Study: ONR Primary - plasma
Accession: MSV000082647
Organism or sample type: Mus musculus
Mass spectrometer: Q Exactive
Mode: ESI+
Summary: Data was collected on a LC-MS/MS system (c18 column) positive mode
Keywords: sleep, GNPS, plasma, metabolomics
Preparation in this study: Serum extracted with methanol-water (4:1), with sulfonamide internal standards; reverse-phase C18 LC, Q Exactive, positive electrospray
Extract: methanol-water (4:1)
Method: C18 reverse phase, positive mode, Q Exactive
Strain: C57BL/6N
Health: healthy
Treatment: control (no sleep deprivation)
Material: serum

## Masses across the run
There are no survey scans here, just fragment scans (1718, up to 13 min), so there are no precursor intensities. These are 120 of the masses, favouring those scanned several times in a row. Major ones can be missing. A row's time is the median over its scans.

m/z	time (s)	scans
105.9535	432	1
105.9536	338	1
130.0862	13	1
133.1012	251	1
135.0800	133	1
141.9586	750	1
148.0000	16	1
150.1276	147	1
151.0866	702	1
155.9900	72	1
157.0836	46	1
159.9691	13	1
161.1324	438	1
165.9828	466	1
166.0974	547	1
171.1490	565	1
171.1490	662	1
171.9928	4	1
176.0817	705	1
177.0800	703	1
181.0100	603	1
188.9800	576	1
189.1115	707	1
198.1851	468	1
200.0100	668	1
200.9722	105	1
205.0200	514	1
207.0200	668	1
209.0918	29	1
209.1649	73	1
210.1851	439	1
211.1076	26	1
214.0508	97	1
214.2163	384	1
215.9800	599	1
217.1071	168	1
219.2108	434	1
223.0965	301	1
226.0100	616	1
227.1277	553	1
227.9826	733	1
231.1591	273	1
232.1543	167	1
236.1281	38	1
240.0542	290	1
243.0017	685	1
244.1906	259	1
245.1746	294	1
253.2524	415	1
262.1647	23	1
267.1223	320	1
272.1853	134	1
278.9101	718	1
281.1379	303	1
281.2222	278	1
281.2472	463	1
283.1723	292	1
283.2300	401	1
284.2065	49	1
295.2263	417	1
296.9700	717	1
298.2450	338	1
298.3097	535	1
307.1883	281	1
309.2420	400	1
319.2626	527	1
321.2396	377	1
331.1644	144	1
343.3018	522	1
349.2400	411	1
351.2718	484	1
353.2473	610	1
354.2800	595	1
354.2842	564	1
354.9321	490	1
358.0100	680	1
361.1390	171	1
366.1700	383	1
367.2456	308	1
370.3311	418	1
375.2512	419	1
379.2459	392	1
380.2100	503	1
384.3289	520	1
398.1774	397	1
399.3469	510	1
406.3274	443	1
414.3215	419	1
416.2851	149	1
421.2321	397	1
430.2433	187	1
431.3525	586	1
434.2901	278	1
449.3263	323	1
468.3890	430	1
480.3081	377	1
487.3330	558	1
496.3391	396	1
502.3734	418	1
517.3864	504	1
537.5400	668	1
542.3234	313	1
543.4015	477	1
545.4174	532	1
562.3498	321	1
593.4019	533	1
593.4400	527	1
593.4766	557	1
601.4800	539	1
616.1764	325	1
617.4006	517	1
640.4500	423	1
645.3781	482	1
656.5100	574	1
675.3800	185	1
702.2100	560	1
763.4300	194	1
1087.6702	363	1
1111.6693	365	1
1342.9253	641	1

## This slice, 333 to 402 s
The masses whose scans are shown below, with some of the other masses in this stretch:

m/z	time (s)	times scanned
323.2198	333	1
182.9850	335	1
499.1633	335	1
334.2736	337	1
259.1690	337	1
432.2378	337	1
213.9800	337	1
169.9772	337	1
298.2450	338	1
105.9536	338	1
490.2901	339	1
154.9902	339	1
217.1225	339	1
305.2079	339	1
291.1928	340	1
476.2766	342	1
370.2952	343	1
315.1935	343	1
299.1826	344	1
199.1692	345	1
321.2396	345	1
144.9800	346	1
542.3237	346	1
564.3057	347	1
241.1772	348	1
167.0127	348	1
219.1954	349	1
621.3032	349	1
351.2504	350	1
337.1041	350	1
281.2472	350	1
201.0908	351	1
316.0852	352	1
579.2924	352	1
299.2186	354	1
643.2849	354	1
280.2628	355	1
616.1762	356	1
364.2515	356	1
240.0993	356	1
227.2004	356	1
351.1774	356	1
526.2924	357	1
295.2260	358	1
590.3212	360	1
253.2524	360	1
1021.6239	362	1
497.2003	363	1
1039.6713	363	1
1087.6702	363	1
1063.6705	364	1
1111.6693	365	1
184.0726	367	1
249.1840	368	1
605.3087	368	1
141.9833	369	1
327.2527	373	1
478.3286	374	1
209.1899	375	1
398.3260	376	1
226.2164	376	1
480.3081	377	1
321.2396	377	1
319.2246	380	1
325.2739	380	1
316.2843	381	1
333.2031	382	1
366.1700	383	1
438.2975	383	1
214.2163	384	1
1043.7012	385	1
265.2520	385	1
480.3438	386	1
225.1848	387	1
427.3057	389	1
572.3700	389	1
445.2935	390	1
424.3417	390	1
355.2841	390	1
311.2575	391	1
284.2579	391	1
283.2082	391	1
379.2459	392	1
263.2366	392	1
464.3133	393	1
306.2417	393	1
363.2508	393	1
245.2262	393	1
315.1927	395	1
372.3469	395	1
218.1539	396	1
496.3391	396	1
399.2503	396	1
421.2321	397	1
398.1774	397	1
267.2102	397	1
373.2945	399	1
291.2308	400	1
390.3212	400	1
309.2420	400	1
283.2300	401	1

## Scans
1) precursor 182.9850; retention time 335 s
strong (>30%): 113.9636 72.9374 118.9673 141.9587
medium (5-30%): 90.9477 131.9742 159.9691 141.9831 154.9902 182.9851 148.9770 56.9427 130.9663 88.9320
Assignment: Reads as inorganic or metal-containing ion. Estimated probability 0.80.

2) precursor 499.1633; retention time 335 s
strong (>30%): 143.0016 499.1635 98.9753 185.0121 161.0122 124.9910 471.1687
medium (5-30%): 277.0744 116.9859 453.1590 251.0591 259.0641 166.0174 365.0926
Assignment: Formula candidates: C23H33O8P2+ 0.27. Neutral losses: CO to 471.1687, CH2O2 to 453.1590.

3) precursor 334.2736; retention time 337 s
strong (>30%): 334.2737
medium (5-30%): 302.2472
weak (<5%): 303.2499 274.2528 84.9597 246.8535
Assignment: Assigned ions: 302.2472 C20H32NO+, 274.2528 C19H32N+. Ion C21H36NO2+, likely [M+H]+ of C21H35NO2; structure open. Estimated probability 0.83.

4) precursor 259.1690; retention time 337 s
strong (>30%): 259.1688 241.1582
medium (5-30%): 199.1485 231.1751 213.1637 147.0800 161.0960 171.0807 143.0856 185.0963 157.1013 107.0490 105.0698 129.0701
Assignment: Neutral losses: H2O to 241.1582, CO to 231.1751, CH2O2 to 213.1637, C2H4O2 to 199.1485. Fragments with one fitting formula: 157.1013 C12H13+, 143.0856 C11H11+, 129.0701 C10H9+, 107.0490 C7H7O+, 105.0698 C8H9+.

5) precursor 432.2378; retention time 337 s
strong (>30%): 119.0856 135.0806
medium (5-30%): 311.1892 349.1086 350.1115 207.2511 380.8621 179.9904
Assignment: Assigned product ions: 135.0806 C9H11O+, 119.0856 C9H11+. Best ion formula, uncertain: C24H34NO6+. Estimated probability 0.72.

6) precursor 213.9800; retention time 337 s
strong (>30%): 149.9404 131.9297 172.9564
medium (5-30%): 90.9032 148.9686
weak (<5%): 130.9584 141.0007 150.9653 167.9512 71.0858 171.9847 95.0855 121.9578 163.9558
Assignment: Reads as inorganic or metal-containing ion. Estimated probability 0.80.

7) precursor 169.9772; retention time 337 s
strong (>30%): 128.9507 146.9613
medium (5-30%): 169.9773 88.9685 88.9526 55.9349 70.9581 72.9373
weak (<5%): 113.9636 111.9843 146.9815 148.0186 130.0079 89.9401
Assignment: Reads as inorganic or metal-containing ion. Estimated probability 0.80.

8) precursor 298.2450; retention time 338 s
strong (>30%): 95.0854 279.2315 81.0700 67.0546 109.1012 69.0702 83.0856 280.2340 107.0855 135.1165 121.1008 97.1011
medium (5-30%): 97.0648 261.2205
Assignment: Fragments with one fitting formula: 95.0854 C7H11+, 83.0856 C6H11+, 81.0700 C6H9+, 69.0702 C5H9+, 67.0546 C5H7+.

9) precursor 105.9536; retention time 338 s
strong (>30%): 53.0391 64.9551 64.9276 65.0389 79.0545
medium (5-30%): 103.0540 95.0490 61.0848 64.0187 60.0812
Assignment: Unknown.

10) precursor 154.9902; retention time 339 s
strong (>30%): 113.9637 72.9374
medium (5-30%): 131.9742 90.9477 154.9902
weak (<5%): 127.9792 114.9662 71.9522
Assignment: Reads as inorganic or metal-containing ion. Estimated probability 0.80.

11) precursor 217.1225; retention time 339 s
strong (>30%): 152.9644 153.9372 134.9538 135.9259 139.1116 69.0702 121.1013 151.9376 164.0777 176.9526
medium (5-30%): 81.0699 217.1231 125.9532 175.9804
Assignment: Fragments with one fitting formula: 139.1116 C9H15O+, 121.1013 C9H13+, 81.0699 C6H9+, 69.0702 C5H9+.

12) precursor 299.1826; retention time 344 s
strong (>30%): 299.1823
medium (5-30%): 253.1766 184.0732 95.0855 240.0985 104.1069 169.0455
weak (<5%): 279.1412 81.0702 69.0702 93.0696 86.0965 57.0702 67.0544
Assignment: Neutral losses: CH2O2 to 253.1766. Fragments with one fitting formula: 104.1069 C5H14NO+, 95.0855 C7H11+, 93.0696 C7H9+, 81.0702 C6H9+, 69.0702 C5H9+. Possible markers: 104.1069 (choline).

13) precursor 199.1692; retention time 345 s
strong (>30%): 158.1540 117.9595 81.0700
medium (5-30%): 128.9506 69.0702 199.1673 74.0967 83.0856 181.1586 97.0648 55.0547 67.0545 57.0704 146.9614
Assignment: Peaks explained: 181.1586 C12H21O+, 83.0856 C6H11+, 81.0700 C6H9+, 69.0702 C5H9+. Ion C12H23O2+, likely [M+H]+ of C12H22O2; structure open.

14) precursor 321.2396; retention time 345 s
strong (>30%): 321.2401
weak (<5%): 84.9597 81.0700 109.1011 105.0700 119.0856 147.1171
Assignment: Best ion formula, uncertain: C18H34NaO3+. A better scan would help confirm this. Estimated probability 0.70.
Possible structures for C18H34O3 [M+Na]+ (probability): FA 18:1+1O, CCCCCCCCC1OC1CCCCCCCC(=O)O: 0.29; not listed: 0.71

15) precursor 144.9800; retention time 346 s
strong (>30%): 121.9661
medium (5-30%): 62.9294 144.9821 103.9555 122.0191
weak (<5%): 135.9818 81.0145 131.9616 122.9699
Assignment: Reads as inorganic or metal-containing ion. Estimated probability 0.80.

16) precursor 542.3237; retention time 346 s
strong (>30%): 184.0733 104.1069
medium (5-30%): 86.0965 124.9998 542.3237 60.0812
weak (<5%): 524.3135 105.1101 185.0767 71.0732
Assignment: Assigned ions: 184.0733 C5H15NO4P+, 124.9998 C2H6O4P+, 104.1069 C5H14NO+, 86.0965 C5H12N+. Level 3: LPC 20:5 | C28H48NO7P | [M+H]+. The chain is known only by its carbons and double bonds.

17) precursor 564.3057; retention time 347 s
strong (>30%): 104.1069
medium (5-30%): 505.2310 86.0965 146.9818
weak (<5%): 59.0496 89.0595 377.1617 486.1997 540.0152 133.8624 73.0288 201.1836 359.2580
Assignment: Elutes with scan 16, and together they fit one molecule, C28H48NO7P, as [M+H]+ there and [M+Na]+ here. Fragment formulas: 505.2310 C25H39NaO7P+, 104.1069 C5H14NO+. Tentatively the lipid LPC 20:5 (C28H48NO7P, [M+Na]+). Estimated probability 0.66.

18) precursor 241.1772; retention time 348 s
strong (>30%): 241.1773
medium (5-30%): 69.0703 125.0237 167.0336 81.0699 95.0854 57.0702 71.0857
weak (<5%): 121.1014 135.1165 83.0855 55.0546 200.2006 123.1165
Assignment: Fragments with one fitting formula: 71.0857 C5H11+, 57.0702 C4H9+.

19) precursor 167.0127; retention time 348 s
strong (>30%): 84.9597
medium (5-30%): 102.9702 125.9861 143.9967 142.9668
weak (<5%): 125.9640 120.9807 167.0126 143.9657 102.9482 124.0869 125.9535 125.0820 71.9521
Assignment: Reads as inorganic or metal-containing ion. Estimated probability 0.80.

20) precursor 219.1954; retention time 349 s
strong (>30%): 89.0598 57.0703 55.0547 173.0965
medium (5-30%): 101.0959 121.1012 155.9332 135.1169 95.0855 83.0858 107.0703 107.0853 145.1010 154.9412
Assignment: Fragments: 101.0959 C6H13O+, 57.0703 C4H9+, 55.0547 C4H7+. Best ion formula, uncertain: C12H27O3+. Estimated probability 0.69.
Possible structures for C12H26O3 [M+H]+ (probability): 1-[2-(2-butoxyethoxy)ethoxy]butane, CCCCOCCOCCOCCCC: 0.30; not listed: 0.70

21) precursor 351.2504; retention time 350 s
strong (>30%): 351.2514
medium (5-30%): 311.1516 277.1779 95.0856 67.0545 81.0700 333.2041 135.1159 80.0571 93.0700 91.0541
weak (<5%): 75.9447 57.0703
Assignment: The ion is C19H36NaO4+. Estimated probability 0.93. Likely class: Glycerolipids. Another ion of the same compound would help confirm this.

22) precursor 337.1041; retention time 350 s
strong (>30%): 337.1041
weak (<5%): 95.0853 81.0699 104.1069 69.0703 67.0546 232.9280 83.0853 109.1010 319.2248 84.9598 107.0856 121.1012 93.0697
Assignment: Assigned product ions: 109.1010 C8H13+, 95.0853 C7H11+, 83.0853 C6H11+, 81.0699 C6H9+, 69.0703 C5H9+, 67.0546 C5H7+. Best ion formula, uncertain: C18H18NaO5+. Estimated probability 0.77.

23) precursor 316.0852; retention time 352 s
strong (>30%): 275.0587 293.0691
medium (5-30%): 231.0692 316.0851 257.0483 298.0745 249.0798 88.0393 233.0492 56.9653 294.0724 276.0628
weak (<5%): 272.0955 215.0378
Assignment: Neutral losses: H2O to 298.0745. Fragments with one fitting formula: 88.0393 C3H6NO2+.

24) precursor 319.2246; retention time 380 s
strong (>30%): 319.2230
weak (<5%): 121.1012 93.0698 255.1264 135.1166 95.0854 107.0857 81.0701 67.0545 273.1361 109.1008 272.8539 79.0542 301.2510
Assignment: The ion is C18H32NaO3+. Another ion of the same compound would help confirm this. Estimated probability 0.91.

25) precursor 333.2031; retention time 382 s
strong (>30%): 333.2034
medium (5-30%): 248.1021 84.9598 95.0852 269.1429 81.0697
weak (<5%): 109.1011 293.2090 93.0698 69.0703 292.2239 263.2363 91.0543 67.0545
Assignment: The ion is C18H30NaO4+. Another ion of the same compound would help confirm this. Estimated probability 0.96.

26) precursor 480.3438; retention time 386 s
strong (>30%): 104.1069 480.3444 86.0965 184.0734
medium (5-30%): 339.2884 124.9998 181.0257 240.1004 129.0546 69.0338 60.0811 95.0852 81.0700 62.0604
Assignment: Assigned ions: 339.2884 C21H39O3+, 184.0734 C5H15NO4P+, 104.1069 C5H14NO+, 86.0965 C5H12N+. Ion C24H51NO6P+, likely [M+H]+ of C24H50NO6P; structure open. Estimated probability 0.92. Likely class: Glycerophospholipids.

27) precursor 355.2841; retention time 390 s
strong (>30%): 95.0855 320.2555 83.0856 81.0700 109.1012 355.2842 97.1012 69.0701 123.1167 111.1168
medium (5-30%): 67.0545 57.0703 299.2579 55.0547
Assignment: Assigned product ions: 95.0855 C7H11+, 83.0856 C6H11+. The ion is C21H39O4+. Estimated probability 1.00.

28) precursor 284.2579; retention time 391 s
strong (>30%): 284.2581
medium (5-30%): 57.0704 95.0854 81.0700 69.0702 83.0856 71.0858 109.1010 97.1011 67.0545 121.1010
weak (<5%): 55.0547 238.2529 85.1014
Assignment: Peaks explained: 95.0854 C7H11+, 81.0700 C6H9+, 57.0704 C4H9+. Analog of FA 16:1; mass difference +29.0265, +CH3N. Ion C17H34NO2+, neutral C17H33NO2. The link is tentative.

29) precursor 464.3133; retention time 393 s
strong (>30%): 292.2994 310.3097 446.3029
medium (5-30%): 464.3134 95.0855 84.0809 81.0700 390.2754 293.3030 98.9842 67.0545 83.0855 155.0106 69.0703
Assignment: Fragments: 446.3029 C23H45NO5P+, 310.3097 C20H40NO+, 292.2994 C20H38N+. Ion C23H47NO6P+, likely [M+H]+ of C23H46NO6P; structure open. Estimated probability 0.98. Likely class: Glycerophospholipids.
Possible structures for C23H46NO6P [M+H]+ (probability): CCCCCC=CCC=CCCCCCCCCNCCOP(=O)(O)OCC(O)CO (in silico): 0.13; not listed: 0.87

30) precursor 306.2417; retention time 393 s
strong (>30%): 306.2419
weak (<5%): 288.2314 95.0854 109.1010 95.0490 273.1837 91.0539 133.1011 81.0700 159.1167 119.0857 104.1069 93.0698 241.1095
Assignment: Fragments: 288.2314 C19H30NO+, 95.0854 C7H11+. The ion is C19H32NO2+. Estimated probability 0.98.

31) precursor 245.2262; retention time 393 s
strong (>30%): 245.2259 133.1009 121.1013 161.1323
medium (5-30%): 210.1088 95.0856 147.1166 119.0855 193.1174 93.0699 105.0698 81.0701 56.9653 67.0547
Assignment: Fragments: 161.1323 C12H17+, 133.1009 C10H13+, 121.1013 C9H13+. The ion is C18H29+. Estimated probability 1.00.

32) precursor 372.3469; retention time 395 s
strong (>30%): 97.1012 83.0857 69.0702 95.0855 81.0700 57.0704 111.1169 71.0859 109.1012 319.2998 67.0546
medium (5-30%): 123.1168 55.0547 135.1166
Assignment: Fragment formulas: 97.1012 C7H13+, 83.0857 C6H11+. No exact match. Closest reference: FA 22:1 amide ([M+H]+ 338.3417), shifted by +34.0055 (+H2O2). Formula C22H45NO3, [M+H]+. The scaffold is a hypothesis.

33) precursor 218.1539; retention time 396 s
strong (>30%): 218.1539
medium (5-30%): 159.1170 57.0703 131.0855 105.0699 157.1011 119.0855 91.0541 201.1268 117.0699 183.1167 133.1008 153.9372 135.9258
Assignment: Fragment formulas: 159.1170 C12H15+, 157.1011 C12H13+, 131.0855 C10H11+, 119.0855 C9H11+, 105.0699 C8H9+, 57.0703 C4H9+. The ion is C14H20NO+. Estimated probability 0.99.

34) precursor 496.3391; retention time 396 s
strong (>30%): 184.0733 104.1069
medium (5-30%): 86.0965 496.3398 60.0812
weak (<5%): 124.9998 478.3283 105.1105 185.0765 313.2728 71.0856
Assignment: Assigned ions: 184.0733 C5H15NO4P+, 104.1069 C5H14NO+, 86.0965 C5H12N+, 60.0812 C3H10N+. Level 3: LPC 16:0 | C24H50NO7P | [M+H]+.

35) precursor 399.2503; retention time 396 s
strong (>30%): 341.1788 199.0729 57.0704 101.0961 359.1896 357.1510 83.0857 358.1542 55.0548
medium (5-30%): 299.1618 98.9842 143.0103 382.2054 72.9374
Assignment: Assigned ions: 299.1618 C12H28O6P+, 199.0729 C6H16O5P+, 101.0961 C6H13O+, 83.0857 C6H11+, 57.0704 C4H9+, 55.0548 C4H7+. Tentatively Tri(butoxyethyl)phosphate, CCCCOCCOP(=O)(OCCOCCCC)OCCOCCCC (C18H39O7P, [M+H]+). Estimated probability 0.65. Likely class: Organic phosphoric acids and derivatives.
Possible structures for C18H39O7P [M+H]+ (probability): Tri(butoxyethyl)phosphate, CCCCOCCOP(=O)(OCCOCCCC)OCCOCCCC: 0.65; tris(2-butan-2-yloxyethyl) phosphate, CCC(C)OCCOP(=O)(OCCOC(C)CC)OCCOC(C)CC: 0.05; tris[2-(2-methylpropoxy)ethyl] phosphate, CC(C)COCCOP(=O)(OCCOCC(C)C)OCCOCC(C)C: 0.05; not listed: 0.25

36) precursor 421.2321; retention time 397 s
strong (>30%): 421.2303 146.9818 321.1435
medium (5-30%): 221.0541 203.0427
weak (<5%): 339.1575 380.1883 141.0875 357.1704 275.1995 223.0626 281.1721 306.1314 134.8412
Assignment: Appears at about the same time as scan 35, and together they fit one molecule, C18H39O7P, as [M+H]+ there and [M+Na]+ here. The ion is then C18H39NaO7P+.
Possible structures for C18H39O7P [M+Na]+ (probability): Tri(butoxyethyl)phosphate, CCCCOCCOP(=O)(OCCOCCCC)OCCOCCCC: 0.17; not listed: 0.83

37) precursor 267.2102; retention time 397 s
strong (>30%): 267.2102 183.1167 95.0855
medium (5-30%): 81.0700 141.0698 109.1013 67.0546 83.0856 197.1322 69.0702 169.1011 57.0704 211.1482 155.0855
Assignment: Assigned product ions: 183.1167 C14H15+, 141.0698 C11H9+, 95.0855 C7H11+, 81.0700 C6H9+. The ion is C20H27+. Estimated probability 0.91.

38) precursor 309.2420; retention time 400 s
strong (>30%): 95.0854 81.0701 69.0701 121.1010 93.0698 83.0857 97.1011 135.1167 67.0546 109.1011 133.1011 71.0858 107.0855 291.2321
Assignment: Fragment formulas: 121.1010 C9H13+, 95.0854 C7H11+, 93.0698 C7H9+, 83.0857 C6H11+, 81.0701 C6H9+, 69.0701 C5H9+. The ion is C19H33O3+. Estimated probability 1.00.

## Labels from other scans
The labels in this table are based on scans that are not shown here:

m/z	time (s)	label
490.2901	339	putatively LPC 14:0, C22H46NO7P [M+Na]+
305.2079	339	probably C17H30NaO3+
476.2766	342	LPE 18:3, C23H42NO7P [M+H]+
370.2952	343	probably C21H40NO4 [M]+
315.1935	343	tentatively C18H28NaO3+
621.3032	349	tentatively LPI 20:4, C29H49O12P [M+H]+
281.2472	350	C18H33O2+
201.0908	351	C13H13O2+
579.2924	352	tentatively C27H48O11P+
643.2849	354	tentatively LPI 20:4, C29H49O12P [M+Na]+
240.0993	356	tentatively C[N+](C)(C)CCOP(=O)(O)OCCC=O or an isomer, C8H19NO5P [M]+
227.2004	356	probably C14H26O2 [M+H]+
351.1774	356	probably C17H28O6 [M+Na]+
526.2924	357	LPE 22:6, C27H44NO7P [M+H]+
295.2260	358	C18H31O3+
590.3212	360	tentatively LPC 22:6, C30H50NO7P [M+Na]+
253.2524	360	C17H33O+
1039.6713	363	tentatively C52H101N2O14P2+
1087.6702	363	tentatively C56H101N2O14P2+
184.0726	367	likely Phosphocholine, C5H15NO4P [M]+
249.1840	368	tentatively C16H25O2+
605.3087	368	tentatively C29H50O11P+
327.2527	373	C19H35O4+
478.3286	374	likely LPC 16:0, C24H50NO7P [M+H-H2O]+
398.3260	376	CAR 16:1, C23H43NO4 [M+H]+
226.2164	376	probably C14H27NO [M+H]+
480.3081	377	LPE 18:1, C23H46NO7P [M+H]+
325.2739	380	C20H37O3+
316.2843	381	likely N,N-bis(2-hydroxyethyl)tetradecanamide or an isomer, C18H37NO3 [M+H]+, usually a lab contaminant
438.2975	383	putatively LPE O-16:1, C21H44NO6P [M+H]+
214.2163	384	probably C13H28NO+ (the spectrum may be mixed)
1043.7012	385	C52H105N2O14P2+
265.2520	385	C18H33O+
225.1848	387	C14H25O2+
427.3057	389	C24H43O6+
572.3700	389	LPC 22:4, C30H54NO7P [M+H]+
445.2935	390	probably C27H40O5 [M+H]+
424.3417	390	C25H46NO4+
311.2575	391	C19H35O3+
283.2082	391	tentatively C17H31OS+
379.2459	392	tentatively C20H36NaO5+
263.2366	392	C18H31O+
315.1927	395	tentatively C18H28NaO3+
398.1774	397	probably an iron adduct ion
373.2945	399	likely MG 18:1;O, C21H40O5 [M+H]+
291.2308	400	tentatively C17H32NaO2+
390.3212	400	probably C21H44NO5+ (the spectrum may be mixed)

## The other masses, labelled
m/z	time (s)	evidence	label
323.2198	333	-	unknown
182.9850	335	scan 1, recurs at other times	probably an inorganic or metal-containing ion (perhaps background, or a peak's tail)
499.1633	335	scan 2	unknown
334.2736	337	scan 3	probably C21H35NO2 [M+H]+
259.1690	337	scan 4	unknown
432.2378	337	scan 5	tentatively C24H34NO6+
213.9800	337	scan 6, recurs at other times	probably an inorganic or metal-containing ion (perhaps background, or a peak's tail)
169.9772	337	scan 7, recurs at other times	probably an inorganic or metal-containing ion (perhaps background, or a peak's tail)
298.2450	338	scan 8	unknown
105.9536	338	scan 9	unknown
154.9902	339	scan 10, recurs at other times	probably an inorganic or metal-containing ion (perhaps background, or a peak's tail)
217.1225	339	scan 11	unknown
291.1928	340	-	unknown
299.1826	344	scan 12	unknown
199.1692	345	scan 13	probably C12H22O2 [M+H]+
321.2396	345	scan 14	tentatively C18H34NaO3+
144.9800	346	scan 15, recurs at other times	probably an inorganic or metal-containing ion (perhaps background, or a peak's tail)
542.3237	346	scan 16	LPC 20:5, C28H48NO7P [M+H]+
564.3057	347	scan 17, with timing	probably [M+Na]+ of the molecule that gives 542.3237 (LPC 20:5)
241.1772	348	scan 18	unknown
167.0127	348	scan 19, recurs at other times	probably an inorganic or metal-containing ion (perhaps background, or a peak's tail)
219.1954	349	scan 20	tentatively C12H27O3+
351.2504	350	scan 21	probably C19H36NaO4+
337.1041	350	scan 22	tentatively C18H18NaO5+
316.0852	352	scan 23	unknown
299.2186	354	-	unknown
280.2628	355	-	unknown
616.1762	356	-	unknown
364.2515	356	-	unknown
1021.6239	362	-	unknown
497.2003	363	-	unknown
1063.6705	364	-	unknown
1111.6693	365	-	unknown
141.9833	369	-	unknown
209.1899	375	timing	probably [M+H-NH3]+ of the molecule that gives 226.2164 (C14H27NO)
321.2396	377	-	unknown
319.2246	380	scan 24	probably C18H32NaO3+
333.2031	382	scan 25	probably C18H30NaO4+
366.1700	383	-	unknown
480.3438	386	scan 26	probably C24H50NO6P [M+H]+
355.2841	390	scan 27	C21H39O4+
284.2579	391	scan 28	C17H34NO2+
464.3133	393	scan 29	probably C23H46NO6P [M+H]+
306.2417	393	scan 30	C19H32NO2+
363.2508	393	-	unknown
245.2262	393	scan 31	C18H29+
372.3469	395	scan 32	probably C22H45NO3 [M+H]+
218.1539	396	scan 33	C14H20NO+
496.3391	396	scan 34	LPC 16:0, C24H50NO7P [M+H]+
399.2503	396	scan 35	tentatively Tri(butoxyethyl)phosphate, C18H39O7P [M+H]+, usually a lab contaminant
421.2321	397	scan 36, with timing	probably [M+Na]+ of the molecule that gives 399.2503 (tentatively Tri(butoxyethyl)phosphate), usually a lab contaminant
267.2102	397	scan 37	C20H27+
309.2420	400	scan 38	C19H33O3+
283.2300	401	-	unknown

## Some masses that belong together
- At 346 s, 2 masses probably come from one molecule, LPC 20:5 (C28H48NO7P): 542.3237 [M+H]+ and 564.3057 [M+Na]+.
- At 376 s, 2 masses probably come from one molecule, C14H27NO: 226.2164 [M+H]+ and 209.1899 [M+H-NH3]+.
- At 396 s, 2 masses probably come from one molecule, tentatively Tri(butoxyethyl)phosphate (C18H39O7P), usually a lab contaminant: 399.2503 [M+H]+ and 421.2321 [M+Na]+.